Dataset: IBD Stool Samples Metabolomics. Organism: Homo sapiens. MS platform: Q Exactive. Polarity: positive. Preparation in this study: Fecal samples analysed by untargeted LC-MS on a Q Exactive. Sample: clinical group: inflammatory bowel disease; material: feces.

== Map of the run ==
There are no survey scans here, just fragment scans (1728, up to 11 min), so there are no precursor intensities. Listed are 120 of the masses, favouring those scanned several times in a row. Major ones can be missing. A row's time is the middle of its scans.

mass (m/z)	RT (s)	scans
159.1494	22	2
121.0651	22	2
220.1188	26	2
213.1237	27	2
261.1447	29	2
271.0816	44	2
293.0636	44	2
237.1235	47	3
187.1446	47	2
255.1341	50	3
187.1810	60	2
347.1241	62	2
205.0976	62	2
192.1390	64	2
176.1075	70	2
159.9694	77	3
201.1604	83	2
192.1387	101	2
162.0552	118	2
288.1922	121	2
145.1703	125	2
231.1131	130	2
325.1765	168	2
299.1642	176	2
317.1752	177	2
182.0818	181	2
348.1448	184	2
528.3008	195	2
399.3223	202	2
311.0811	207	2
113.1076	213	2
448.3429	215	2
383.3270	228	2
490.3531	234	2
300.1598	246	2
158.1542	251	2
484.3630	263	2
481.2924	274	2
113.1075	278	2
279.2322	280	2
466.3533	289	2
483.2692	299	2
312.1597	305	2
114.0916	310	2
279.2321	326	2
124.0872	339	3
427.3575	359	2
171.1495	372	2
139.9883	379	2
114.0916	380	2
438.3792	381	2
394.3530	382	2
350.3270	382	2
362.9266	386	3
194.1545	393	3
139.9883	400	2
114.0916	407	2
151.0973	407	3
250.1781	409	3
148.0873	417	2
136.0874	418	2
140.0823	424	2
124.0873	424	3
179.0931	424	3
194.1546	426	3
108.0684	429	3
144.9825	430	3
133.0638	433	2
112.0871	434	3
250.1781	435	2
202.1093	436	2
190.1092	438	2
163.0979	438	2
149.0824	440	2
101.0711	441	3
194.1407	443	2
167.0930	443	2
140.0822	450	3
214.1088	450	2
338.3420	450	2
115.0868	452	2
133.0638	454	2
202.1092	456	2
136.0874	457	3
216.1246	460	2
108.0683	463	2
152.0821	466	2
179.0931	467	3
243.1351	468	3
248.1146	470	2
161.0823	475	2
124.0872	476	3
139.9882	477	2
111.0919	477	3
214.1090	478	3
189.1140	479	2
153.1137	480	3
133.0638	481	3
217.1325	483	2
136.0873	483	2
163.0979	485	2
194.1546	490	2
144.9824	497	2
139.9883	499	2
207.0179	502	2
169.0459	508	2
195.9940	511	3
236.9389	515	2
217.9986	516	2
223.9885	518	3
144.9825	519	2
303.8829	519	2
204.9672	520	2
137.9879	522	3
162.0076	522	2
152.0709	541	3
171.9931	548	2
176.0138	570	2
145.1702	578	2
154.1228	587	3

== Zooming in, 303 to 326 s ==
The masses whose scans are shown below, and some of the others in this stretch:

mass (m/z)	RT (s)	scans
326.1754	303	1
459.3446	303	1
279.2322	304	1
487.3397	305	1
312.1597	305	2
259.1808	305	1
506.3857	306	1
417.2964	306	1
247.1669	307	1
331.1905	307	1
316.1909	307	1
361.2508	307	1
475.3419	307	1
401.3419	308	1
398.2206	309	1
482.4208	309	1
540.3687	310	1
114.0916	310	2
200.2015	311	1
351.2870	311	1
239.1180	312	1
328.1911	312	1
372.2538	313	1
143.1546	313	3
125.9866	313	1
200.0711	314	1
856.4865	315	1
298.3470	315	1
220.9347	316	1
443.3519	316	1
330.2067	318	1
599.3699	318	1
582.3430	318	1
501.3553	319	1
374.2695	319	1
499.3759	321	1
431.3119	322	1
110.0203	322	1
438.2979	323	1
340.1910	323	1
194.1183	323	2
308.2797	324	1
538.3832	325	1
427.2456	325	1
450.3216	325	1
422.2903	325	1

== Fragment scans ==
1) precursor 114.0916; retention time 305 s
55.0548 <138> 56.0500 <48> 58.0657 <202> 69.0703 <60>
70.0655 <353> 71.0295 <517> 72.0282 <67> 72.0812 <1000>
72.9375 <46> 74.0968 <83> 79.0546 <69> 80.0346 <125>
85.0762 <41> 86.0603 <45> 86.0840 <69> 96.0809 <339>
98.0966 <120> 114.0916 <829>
Ion C6H12NO+, likely [M+H]+ of C6H11NO; structure open. Confidence 0.87.
Structure candidates for C6H11NO [M+H]+, most likely first: 8% 3-iminohexan-2-one, CCCC(=N)C(C)=O; 5% 2-Acetylpyrrolidine, CC(=O)C1CCCN1; 3% 5-iminohexan-2-one, CC(=N)CCC(C)=O; 84% something else
Assigned peaks: 55.0548: C4H7+ (C2H5NO lost); 56.0500: C3H6N+ (C3H6O lost); 58.0657: C3H8N+ (C3H4O lost); 69.0703: C5H9+ (CH3NO lost); 70.0655: C4H8N+ (C2H4O lost); 72.0812: C4H10N+ (C2H2O lost); 79.0546: C6H7+ (H2O + NH3 lost); 86.0603: C4H8NO+ (C2H4 lost); 96.0809: C6H10N+ (H2O lost); 114.0916: precursor

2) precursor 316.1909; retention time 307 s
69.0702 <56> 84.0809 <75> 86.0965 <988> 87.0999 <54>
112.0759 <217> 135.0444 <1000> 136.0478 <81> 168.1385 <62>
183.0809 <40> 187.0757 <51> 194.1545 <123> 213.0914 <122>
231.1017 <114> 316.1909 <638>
Formula C19H25NO3, ion [M+H]+. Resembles piperettine (C(=CCCCCC(=O)N1CCCCC1)c1ccc2c(c1)OCO2) but not peak for peak; possibly an isomer. (Benzodioxoles).
Assigned peaks: 84.0809: C5H10N+; 86.0965: C5H12N+; 112.0759: C6H10NO+; 135.0444: C8H7O2+ (C11H19NO lost); 187.0757: C12H11O2+ (C7H15NO lost); 194.1545: C12H20NO+ (C7H6O2 lost); 213.0914: C14H13O2+ (C5H13NO lost); 231.1017: C14H15O3+ (C5H11N lost); 316.1909: precursor

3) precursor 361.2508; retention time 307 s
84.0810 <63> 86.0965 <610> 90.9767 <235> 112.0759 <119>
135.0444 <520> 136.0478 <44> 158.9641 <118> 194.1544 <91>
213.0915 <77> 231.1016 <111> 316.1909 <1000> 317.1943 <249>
[M+NH4]+ of C21H29NO3; best candidate, uncertain: Piperolein B, O=C(CCCCCCC=Cc1ccc2c(c1)OCO2)N1CCCCC1. Confidence 0.65.
Assigned peaks: 84.0810: C5H10N+; 86.0965: C5H12N+; 112.0759: C6H10NO+; 135.0444: C8H7O2+; 194.1544: C12H20NO+ (C9H13NO2 lost); 231.1016: C14H15O3+ (C7H18N2 lost); 316.1909: C19H26NO3+ (C2H7N lost)

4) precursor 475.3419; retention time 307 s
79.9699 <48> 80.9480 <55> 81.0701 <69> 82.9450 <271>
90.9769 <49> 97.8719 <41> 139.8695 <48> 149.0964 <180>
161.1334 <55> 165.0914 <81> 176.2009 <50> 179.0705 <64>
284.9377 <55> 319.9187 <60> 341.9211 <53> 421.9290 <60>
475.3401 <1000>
Ion formula probably C29H47O5+. Another ion of the same compound would help confirm this.

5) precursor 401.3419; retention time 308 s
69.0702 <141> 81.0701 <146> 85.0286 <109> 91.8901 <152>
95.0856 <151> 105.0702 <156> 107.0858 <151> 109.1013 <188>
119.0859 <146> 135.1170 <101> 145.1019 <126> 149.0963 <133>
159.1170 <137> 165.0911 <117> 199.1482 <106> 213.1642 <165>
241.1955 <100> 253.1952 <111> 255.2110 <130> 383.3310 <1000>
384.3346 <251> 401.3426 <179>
Composition C27H45O2+; not identified further. Confidence 0.99. Likely class: Steroids and steroid derivatives.
Structure candidates for C27H44O2 [M+H]+, most likely first: 6% cholesta-5,7-dien-3beta,25-diol, CC(CCCC(C)(C)O)C1CCC2C3=CC=C4CC(O)CCC4(C)C3CCC21C; 6% cholesta-5,7-dien-3beta,24S-diol, CC(C)C(O)CCC(C)C1CCC2C3=CC=C4CC(O)CCC4(C)C3CCC21C; 5% 25-epoxycholesterol, CC(CCC1OC1(C)C)C1CCC2C3CC=C4CC(O)CCC4(C)C3CCC12C; 4% Colestolone, CC(C)CCCC(C)C1CC(=O)C2=C3CCC4CC(O)CCC4(C)C3CCC21C; 4% CC(C=O)CCCC(C)C1CCC2C3=CCC4CC(O)CCC4(C)C3CCC21C; 75% something else
Assigned peaks: 69.0702: C5H9+; 81.0701: C6H9+; 85.0286: C4H5O2+; 95.0856: C7H11+; 105.0702: C8H9+; 107.0858: C8H11+; 109.1013: C8H13+; 119.0859: C9H11+; 135.1170: C10H15+; 145.1019: C11H13+; 149.0963: C10H13O+; 159.1170: C12H15+; 165.0911: C10H13O2+; 199.1482: C15H19+; 213.1642: C16H21+ (C11H24O2 lost); 241.1955: C18H25+ (C9H20O2 lost); 255.2110: C19H27+ (C8H18O2 lost); 383.3310: C27H43O+ (H2O lost); 401.3426: precursor

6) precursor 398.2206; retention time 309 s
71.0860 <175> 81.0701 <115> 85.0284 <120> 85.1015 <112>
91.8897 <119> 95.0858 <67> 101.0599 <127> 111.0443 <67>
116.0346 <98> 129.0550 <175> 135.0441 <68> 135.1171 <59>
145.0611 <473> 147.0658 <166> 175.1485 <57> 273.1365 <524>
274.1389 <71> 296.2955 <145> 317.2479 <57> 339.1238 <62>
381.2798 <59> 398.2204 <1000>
Small ions: 147.0658 C6H11O4+, 145.0611 C5H9N2O3+, 135.1171 C10H15+, 129.0550 C6H9O3+, 116.0346 C4H6NO3+, 111.0443 C6H7O2+, 101.0599 C5H9O2+, 95.0858 C7H11+, 85.1015 C6H13+, 85.0284 C4H5O2+, 81.0701 C6H9+, 71.0860 C5H11+. Formula: undetermined. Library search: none.

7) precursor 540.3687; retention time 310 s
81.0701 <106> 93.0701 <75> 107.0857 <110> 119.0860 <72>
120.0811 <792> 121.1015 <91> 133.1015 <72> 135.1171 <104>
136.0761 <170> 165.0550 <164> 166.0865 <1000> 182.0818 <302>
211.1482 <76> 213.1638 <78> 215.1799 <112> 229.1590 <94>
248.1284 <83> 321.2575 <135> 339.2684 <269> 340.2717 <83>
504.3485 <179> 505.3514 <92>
Phenylalanine conjugated chenodeoxycholic acid, C33H49NO5, [M+H]+, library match (level 2). SMILES CC(CCC(=O)NC(Cc1ccccc1)C(=O)O)C1CCC2C3C(O)CC4CC(O)CCC4(C)C3CCC12C The spectrum does not separate it from Phe-DCA (CC(CCC(=O)NC(Cc1ccccc1)C(=O)O)C1CCC2C3CCC4CC(O)CCC4(C)C3CC(O)C12C). Class: Lipids and lipid-like molecules > Steroids and steroid derivatives.
Assigned peaks: 81.0701: C6H9+; 93.0701: C7H9+; 107.0857: C8H11+; 119.0860: C9H11+; 120.0811: C8H10N+; 121.1015: C9H13+; 133.1015: C10H13+; 135.1171: C10H15+; 136.0761: C8H10NO+; 165.0550: C9H9O3+; 166.0865: C9H12NO2+; 182.0818: C9H12NO3+; 211.1482: C16H19+; 213.1638: C16H21+; 215.1799: C16H23+; 229.1590: C16H21O+; 248.1284: C14H18NO3+; 321.2575: C24H33+; 339.2684: C24H35O+; 504.3485: C33H46NO3+ (2 H2O lost)

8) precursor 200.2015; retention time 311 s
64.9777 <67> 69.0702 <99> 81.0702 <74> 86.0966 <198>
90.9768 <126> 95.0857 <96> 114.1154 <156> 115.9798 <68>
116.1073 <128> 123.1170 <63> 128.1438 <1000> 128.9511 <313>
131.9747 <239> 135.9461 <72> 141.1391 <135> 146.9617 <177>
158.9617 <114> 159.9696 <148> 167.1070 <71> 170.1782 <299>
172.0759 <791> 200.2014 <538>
Ion formula probably C12H26NO+. This scan alone may not settle the call.

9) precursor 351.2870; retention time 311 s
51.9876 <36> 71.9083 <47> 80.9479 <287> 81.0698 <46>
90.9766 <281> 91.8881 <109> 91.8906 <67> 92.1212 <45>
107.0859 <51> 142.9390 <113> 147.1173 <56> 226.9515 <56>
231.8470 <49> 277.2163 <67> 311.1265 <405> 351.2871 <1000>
Small ions: 147.1173 C11H15+, 107.0859 C8H11+, 81.0698 C6H9+. Formula: undetermined. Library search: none.

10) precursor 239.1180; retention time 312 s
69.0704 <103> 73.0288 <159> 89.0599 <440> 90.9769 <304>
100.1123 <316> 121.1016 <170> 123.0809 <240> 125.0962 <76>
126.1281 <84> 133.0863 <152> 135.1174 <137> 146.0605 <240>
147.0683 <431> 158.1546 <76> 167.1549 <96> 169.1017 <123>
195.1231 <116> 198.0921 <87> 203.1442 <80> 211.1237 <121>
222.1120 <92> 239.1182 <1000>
Ion formula probably C15H15N2O+. This scan alone may not settle the call.

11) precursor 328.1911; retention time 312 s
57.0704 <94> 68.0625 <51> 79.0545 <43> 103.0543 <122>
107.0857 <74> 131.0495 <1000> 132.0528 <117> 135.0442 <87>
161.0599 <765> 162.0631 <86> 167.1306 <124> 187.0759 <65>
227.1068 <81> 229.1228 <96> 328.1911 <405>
Composition C20H26NO3+; not identified further. Confidence 1.00. Likely class: Benzodioxoles.
Assigned peaks: 57.0704: C4H9+; 79.0545: C6H7+; 103.0543: C8H7+; 107.0857: C8H11+; 131.0495: C9H7O+ (C11H19NO2 lost); 135.0442: C8H7O2+ (C12H19NO lost); 161.0599: C10H9O2+ (C10H17NO lost); 187.0759: C12H11O2+ (C8H15NO lost); 227.1068: C15H15O2+ (C5H11NO lost); 229.1228: C15H17O2+ (C5H9NO lost); 328.1911: precursor

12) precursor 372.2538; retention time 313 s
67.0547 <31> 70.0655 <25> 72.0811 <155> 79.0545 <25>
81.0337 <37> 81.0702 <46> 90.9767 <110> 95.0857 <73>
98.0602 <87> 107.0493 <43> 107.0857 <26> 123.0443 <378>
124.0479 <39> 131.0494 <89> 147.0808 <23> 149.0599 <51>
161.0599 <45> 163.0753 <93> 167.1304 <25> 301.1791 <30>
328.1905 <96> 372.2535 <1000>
Ion C23H34NO3+, likely [M+H]+ of C23H33NO3; structure open. Confidence 0.88. Likely class: Phenols.
Structure candidates for C23H33NO3 [M+H]+, most likely first: 17% O=C(C=CC=CCCCCCCCCc1ccc(O)c(O)c1)N1CCCC1 (in silico); 83% something else
Assigned peaks: 67.0547: C5H7+; 70.0655: C4H8N+; 72.0811: C4H10N+; 79.0545: C6H7+; 81.0337: C5H5O+; 81.0702: C6H9+; 95.0857: C7H11+; 98.0602: C5H8NO+; 107.0493: C7H7O+; 107.0857: C8H11+; 123.0443: C7H7O2+; 131.0494: C9H7O+; 147.0808: C10H11O+; 149.0599: C9H9O2+; 161.0599: C10H9O2+; 163.0753: C10H11O2+; 328.1905: C20H26NO3+ (C3H8 lost); 372.2535: precursor

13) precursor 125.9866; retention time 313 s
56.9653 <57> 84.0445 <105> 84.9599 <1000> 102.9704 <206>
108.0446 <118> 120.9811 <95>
Probably not a sample metabolite as such: calcium adduct ion, CaC3H4NO2+. Confidence 0.65.

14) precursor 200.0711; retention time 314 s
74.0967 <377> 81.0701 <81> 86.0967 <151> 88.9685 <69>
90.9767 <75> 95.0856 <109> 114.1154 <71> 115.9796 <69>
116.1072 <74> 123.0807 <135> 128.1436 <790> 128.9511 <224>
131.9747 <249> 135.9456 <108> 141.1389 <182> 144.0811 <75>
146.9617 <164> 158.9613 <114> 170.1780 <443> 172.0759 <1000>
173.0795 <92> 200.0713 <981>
Ion formula probably C12H10NO2+. The call may need more than this one scan. Much of the strong signal is not assigned to this ion.

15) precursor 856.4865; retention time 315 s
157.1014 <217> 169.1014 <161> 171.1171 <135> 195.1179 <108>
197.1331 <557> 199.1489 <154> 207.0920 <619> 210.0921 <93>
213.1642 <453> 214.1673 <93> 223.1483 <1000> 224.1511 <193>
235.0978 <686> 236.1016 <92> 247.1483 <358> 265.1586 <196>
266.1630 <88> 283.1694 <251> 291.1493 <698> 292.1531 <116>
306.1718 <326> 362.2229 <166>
Small ions: 171.1171 C13H15+, 169.1014 C13H13+, 157.1014 C12H13+. Formula: undetermined. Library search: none.

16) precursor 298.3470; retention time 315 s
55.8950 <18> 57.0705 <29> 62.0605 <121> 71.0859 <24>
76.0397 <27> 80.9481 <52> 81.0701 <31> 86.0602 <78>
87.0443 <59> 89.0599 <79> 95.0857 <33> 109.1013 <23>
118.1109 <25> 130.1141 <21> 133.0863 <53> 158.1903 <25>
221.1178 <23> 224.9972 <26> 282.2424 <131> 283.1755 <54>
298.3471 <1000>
Ion formula probably C20H44N+.

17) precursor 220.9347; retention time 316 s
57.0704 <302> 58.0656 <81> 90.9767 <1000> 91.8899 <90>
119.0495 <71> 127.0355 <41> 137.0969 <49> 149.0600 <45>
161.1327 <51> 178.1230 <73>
Likely inorganic or metal-containing ion. This scan alone may not settle the call. Confidence 0.78.

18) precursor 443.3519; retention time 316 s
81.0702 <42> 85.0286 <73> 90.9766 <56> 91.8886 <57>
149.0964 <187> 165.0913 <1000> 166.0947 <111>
Composition C29H47O3+; not identified further. Confidence 1.00. Likely class: Prenol lipids.
Structure candidates, most likely first: 9% 13'-carboxy-alpha-tocopherol, Cc1c(C)c2c(c(C)c1O)CCC(C)(CCCC(C)CCCC(C)CCCC(C)C(=O)O)O2 as [M+H-H2O]+; 6% CC(C)=CCCC(C)=CCCC(C)=CCCC(C)(O)CCc1c(C)c(C)c(O)c(O)c1C as [M+H]+; 6% CC(C)=CCCC(C)=CCCC(C)=CCCC(C)(O)CCc1c(C)c(O)c(C)c(C)c1O as [M+H]+; 5% CC(C)=CCCC(C)=CCCC(C)=CCCC(C)(O)CCc1c(C)c(C)c(C)c(O)c1O as [M+H]+; 74% something else
Assigned peaks: 81.0702: C6H9+; 85.0286: C4H5O2+; 149.0964: C10H13O+; 165.0913: C10H13O2+

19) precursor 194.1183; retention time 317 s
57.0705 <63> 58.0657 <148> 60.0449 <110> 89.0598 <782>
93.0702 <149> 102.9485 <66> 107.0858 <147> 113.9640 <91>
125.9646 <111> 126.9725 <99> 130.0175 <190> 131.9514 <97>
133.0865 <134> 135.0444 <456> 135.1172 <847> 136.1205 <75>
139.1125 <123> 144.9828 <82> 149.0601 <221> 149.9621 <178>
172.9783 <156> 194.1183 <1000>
Ion formula probably C11H16NO2+. Confidence 0.80.
Assigned peaks: 57.0705: C4H9+ (C7H7NO2 lost); 58.0657: C3H8N+ (C8H8O2 lost); 60.0449: C2H6NO+ (C9H10O lost); 93.0702: C7H9+ (C4H7NO2 lost); 107.0858: C8H11+ (C3H5NO2 lost); 135.0444: C8H7O2+ (C3H9N lost); 135.1172: C10H15+ (CHNO2 lost); 139.1125: C9H15O+ (C2HNO lost); 149.0601: C9H9O2+ (C2H7N lost); 194.1183: precursor

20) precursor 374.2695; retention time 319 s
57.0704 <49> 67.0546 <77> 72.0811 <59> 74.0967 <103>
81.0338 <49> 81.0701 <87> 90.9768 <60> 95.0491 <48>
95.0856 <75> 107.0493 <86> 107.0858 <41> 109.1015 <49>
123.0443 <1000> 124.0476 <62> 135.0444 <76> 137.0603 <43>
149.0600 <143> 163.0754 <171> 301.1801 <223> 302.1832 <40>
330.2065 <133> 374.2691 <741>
Ion C23H36NO3+, likely [M+H]+ of C23H35NO3; structure open. Confidence 0.96. Likely class: Phenols.
Structure candidates for C23H35NO3 [M+H]+, most likely first: 20% CC(C)CNC(=O)C=CC=CCCCCCCCCc1ccc(O)c(O)c1 (in silico); 80% something else
Assigned peaks: 57.0704: C4H9+; 67.0546: C5H7+; 72.0811: C4H10N+; 74.0967: C4H12N+; 81.0338: C5H5O+; 81.0701: C6H9+; 95.0491: C6H7O+; 95.0856: C7H11+; 107.0493: C7H7O+; 107.0858: C8H11+; 109.1015: C8H13+; 123.0443: C7H7O2+; 135.0444: C8H7O2+; 137.0603: C8H9O2+; 149.0600: C9H9O2+; 163.0754: C10H11O2+; 301.1801: C19H25O3+ (C4H11N lost); 330.2065: C20H28NO3+ (C3H8 lost); 374.2691: precursor

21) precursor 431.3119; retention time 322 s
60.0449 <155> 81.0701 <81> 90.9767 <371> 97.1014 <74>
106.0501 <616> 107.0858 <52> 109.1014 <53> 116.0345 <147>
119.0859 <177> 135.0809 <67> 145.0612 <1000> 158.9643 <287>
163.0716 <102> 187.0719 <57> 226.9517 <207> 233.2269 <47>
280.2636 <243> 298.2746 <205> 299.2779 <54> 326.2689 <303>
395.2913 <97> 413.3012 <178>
Ion C22H43N2O6+, likely [M+H]+ of C22H42N2O6; structure open. Confidence 0.98. Likely class: Carboxylic acids and derivatives.
Assigned peaks: 60.0449: C2H6NO+; 81.0701: C6H9+; 97.1014: C7H13+; 106.0501: C3H8NO3+; 107.0858: C8H11+; 109.1014: C8H13+; 116.0345: C4H6NO3+; 119.0859: C9H11+; 135.0809: C9H11O+; 145.0612: C5H9N2O3+; 163.0716: C5H11N2O4+; 187.0719: C7H11N2O4+; 233.2269: C17H29+ (C5H14N2O6 lost); 280.2636: C18H34NO+ (C4H9NO5 lost); 298.2746: C18H36NO2+ (C4H7NO4 lost); 326.2689: C19H36NO3+ (C3H7NO3 lost); 395.2913: C22H39N2O4+ (2 H2O lost); 413.3012: C22H41N2O5+ (H2O lost)

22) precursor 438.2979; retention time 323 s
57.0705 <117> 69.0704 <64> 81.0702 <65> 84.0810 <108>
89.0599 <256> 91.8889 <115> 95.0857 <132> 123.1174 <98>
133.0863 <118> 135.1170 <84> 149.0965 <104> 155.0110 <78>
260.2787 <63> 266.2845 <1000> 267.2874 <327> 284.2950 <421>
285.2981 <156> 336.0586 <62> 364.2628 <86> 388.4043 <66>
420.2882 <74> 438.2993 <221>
Ion C21H45NO6P+, likely [M+H]+ of C21H44NO6P; structure open. Confidence 0.90. Likely class: Glycerophospholipids.
Assigned peaks: 57.0705: C4H9+; 69.0704: C5H9+; 81.0702: C6H9+; 84.0810: C5H10N+; 95.0857: C7H11+; 123.1174: C9H15+; 135.1170: C10H15+; 149.0965: C10H13O+; 155.0110: C3H8O5P+; 266.2845: C18H36N+ (C3H9O6P lost); 284.2950: C18H38NO+ (C3H7O5P lost); 364.2628: C18H39NO4P+ (C3H6O2 lost); 420.2882: C21H43NO5P+ (H2O lost); 438.2993: precursor

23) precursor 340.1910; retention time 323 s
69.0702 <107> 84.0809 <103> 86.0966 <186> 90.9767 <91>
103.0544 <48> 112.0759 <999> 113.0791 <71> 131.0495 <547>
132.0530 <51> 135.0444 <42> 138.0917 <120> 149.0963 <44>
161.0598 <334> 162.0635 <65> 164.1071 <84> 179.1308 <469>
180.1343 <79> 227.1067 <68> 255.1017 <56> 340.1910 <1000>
Composition C21H26NO3+; not identified further. Confidence 0.99. Likely class: Benzodioxoles.
Assigned peaks: 69.0702: C5H9+; 84.0809: C5H10N+; 86.0966: C5H12N+; 103.0544: C8H7+; 112.0759: C6H10NO+; 131.0495: C9H7O+; 135.0444: C8H7O2+; 138.0917: C8H12NO+; 149.0963: C10H13O+ (C11H13NO2 lost); 161.0598: C10H9O2+ (C11H17NO lost); 164.1071: C10H14NO+ (C11H12O2 lost); 179.1308: C11H17NO+•; 227.1067: C15H15O2+ (C6H11NO lost); 255.1017: C16H15O3+ (C5H11N lost); 340.1910: precursor

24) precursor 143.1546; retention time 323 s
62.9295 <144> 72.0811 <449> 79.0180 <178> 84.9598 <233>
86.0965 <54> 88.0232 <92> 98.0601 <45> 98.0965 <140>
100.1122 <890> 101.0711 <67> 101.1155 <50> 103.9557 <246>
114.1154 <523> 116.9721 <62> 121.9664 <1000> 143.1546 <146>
Ion C8H19N2+, likely [M+H]+ of C8H18N2; structure open. Confidence 0.80.
Assigned peaks: 72.0811: C4H10N+ (C4H9N lost); 86.0965: C5H12N+ (C3H7N lost); 98.0965: C6H12N+ (C2H7N lost); 100.1122: C6H14N+ (C2H5N lost); 143.1546: precursor

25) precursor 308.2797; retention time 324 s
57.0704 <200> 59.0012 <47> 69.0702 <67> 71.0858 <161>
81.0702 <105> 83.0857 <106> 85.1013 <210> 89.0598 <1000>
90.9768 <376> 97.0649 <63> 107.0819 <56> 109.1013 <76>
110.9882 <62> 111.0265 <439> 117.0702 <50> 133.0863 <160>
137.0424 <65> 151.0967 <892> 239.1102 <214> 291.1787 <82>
Ion C16H38NO4+, likely [M+NH4]+ of C16H34O4; structure open. Confidence 0.93. Likely class: Organooxygen compounds.
Structure candidates for C16H34O4 [M+NH4]+, most likely first: 48% 2-[2-(2-decoxyethoxy)ethoxy]ethanol, CCCCCCCCCCOCCOCCOCCO; 5% 2-[2-[2-(7-methylnonoxy)ethoxy]ethoxy]ethanol, CCC(C)CCCCCCOCCOCCOCCO; 4% 2-[2-[2-(8-methylnonoxy)ethoxy]ethoxy]ethanol, CC(C)CCCCCCCOCCOCCOCCO; 43% something else
Assigned peaks: 57.0704: C4H9+; 69.0702: C5H9+; 71.0858: C5H11+; 81.0702: C6H9+; 83.0857: C6H11+; 85.1013: C6H13+; 97.0649: C6H9O+; 109.1013: C8H13+; 151.0967: C6H15O4+ (C10H23N lost)

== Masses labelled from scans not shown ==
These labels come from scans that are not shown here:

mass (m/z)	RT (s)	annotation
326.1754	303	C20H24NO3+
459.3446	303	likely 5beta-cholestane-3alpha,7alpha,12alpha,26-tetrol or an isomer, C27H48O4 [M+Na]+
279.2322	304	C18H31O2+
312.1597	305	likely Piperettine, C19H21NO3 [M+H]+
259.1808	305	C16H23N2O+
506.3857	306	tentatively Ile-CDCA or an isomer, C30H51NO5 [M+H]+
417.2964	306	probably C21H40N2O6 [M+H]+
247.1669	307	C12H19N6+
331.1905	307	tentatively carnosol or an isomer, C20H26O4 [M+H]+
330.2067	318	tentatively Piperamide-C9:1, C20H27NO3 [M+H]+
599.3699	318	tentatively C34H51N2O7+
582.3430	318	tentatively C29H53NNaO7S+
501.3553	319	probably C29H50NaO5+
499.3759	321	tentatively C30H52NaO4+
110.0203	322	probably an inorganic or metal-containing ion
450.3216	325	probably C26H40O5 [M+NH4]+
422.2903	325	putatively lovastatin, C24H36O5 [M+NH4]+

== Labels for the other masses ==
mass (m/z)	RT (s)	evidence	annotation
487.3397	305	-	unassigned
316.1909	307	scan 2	tentatively piperettine or an isomer, C19H25NO3 [M+H]+
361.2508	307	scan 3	tentatively Piperolein B, C21H29NO3 [M+NH4]+
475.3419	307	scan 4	tentatively C29H47O5+
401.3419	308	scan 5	C27H45O2+
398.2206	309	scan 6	unassigned
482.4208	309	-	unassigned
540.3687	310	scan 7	putatively Phenylalanine conjugated chenodeoxycholic acid or an isomer, C33H49NO5 [M+H]+
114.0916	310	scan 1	probably C6H11NO [M+H]+
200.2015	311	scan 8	tentatively C12H26NO+
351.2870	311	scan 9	unassigned
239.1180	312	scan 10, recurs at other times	tentatively C15H15N2O+ (perhaps background, or a peak's tail)
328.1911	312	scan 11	C20H26NO3+
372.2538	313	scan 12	probably C23H33NO3 [M+H]+
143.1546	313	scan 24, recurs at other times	probably C8H18N2 [M+H]+ (perhaps background, or a peak's tail)
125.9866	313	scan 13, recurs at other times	probably a calcium adduct ion (perhaps background, or a peak's tail)
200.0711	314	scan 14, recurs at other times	tentatively C12H10NO2+ (the spectrum may be mixed) (perhaps background, or a peak's tail)
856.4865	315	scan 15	unassigned
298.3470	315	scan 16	tentatively C20H44N+
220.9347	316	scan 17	probably an inorganic or metal-containing ion
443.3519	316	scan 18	C29H47O3+
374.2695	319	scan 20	probably C23H35NO3 [M+H]+
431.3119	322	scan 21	probably C22H42N2O6 [M+H]+
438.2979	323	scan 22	probably C21H44NO6P [M+H]+
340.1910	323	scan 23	C21H26NO3+
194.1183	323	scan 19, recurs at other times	tentatively C11H16NO2+ (perhaps background, or a peak's tail)
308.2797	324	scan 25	probably C16H34O4 [M+NH4]+
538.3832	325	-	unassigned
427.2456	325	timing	probably [M+Na]+ of the molecule that gives 422.2903 (putatively lovastatin)

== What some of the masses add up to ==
- At 325 s, 2 masses probably come from one molecule, putatively lovastatin (C24H36O5): 422.2903 [M+NH4]+ and 427.2456 [M+Na]+.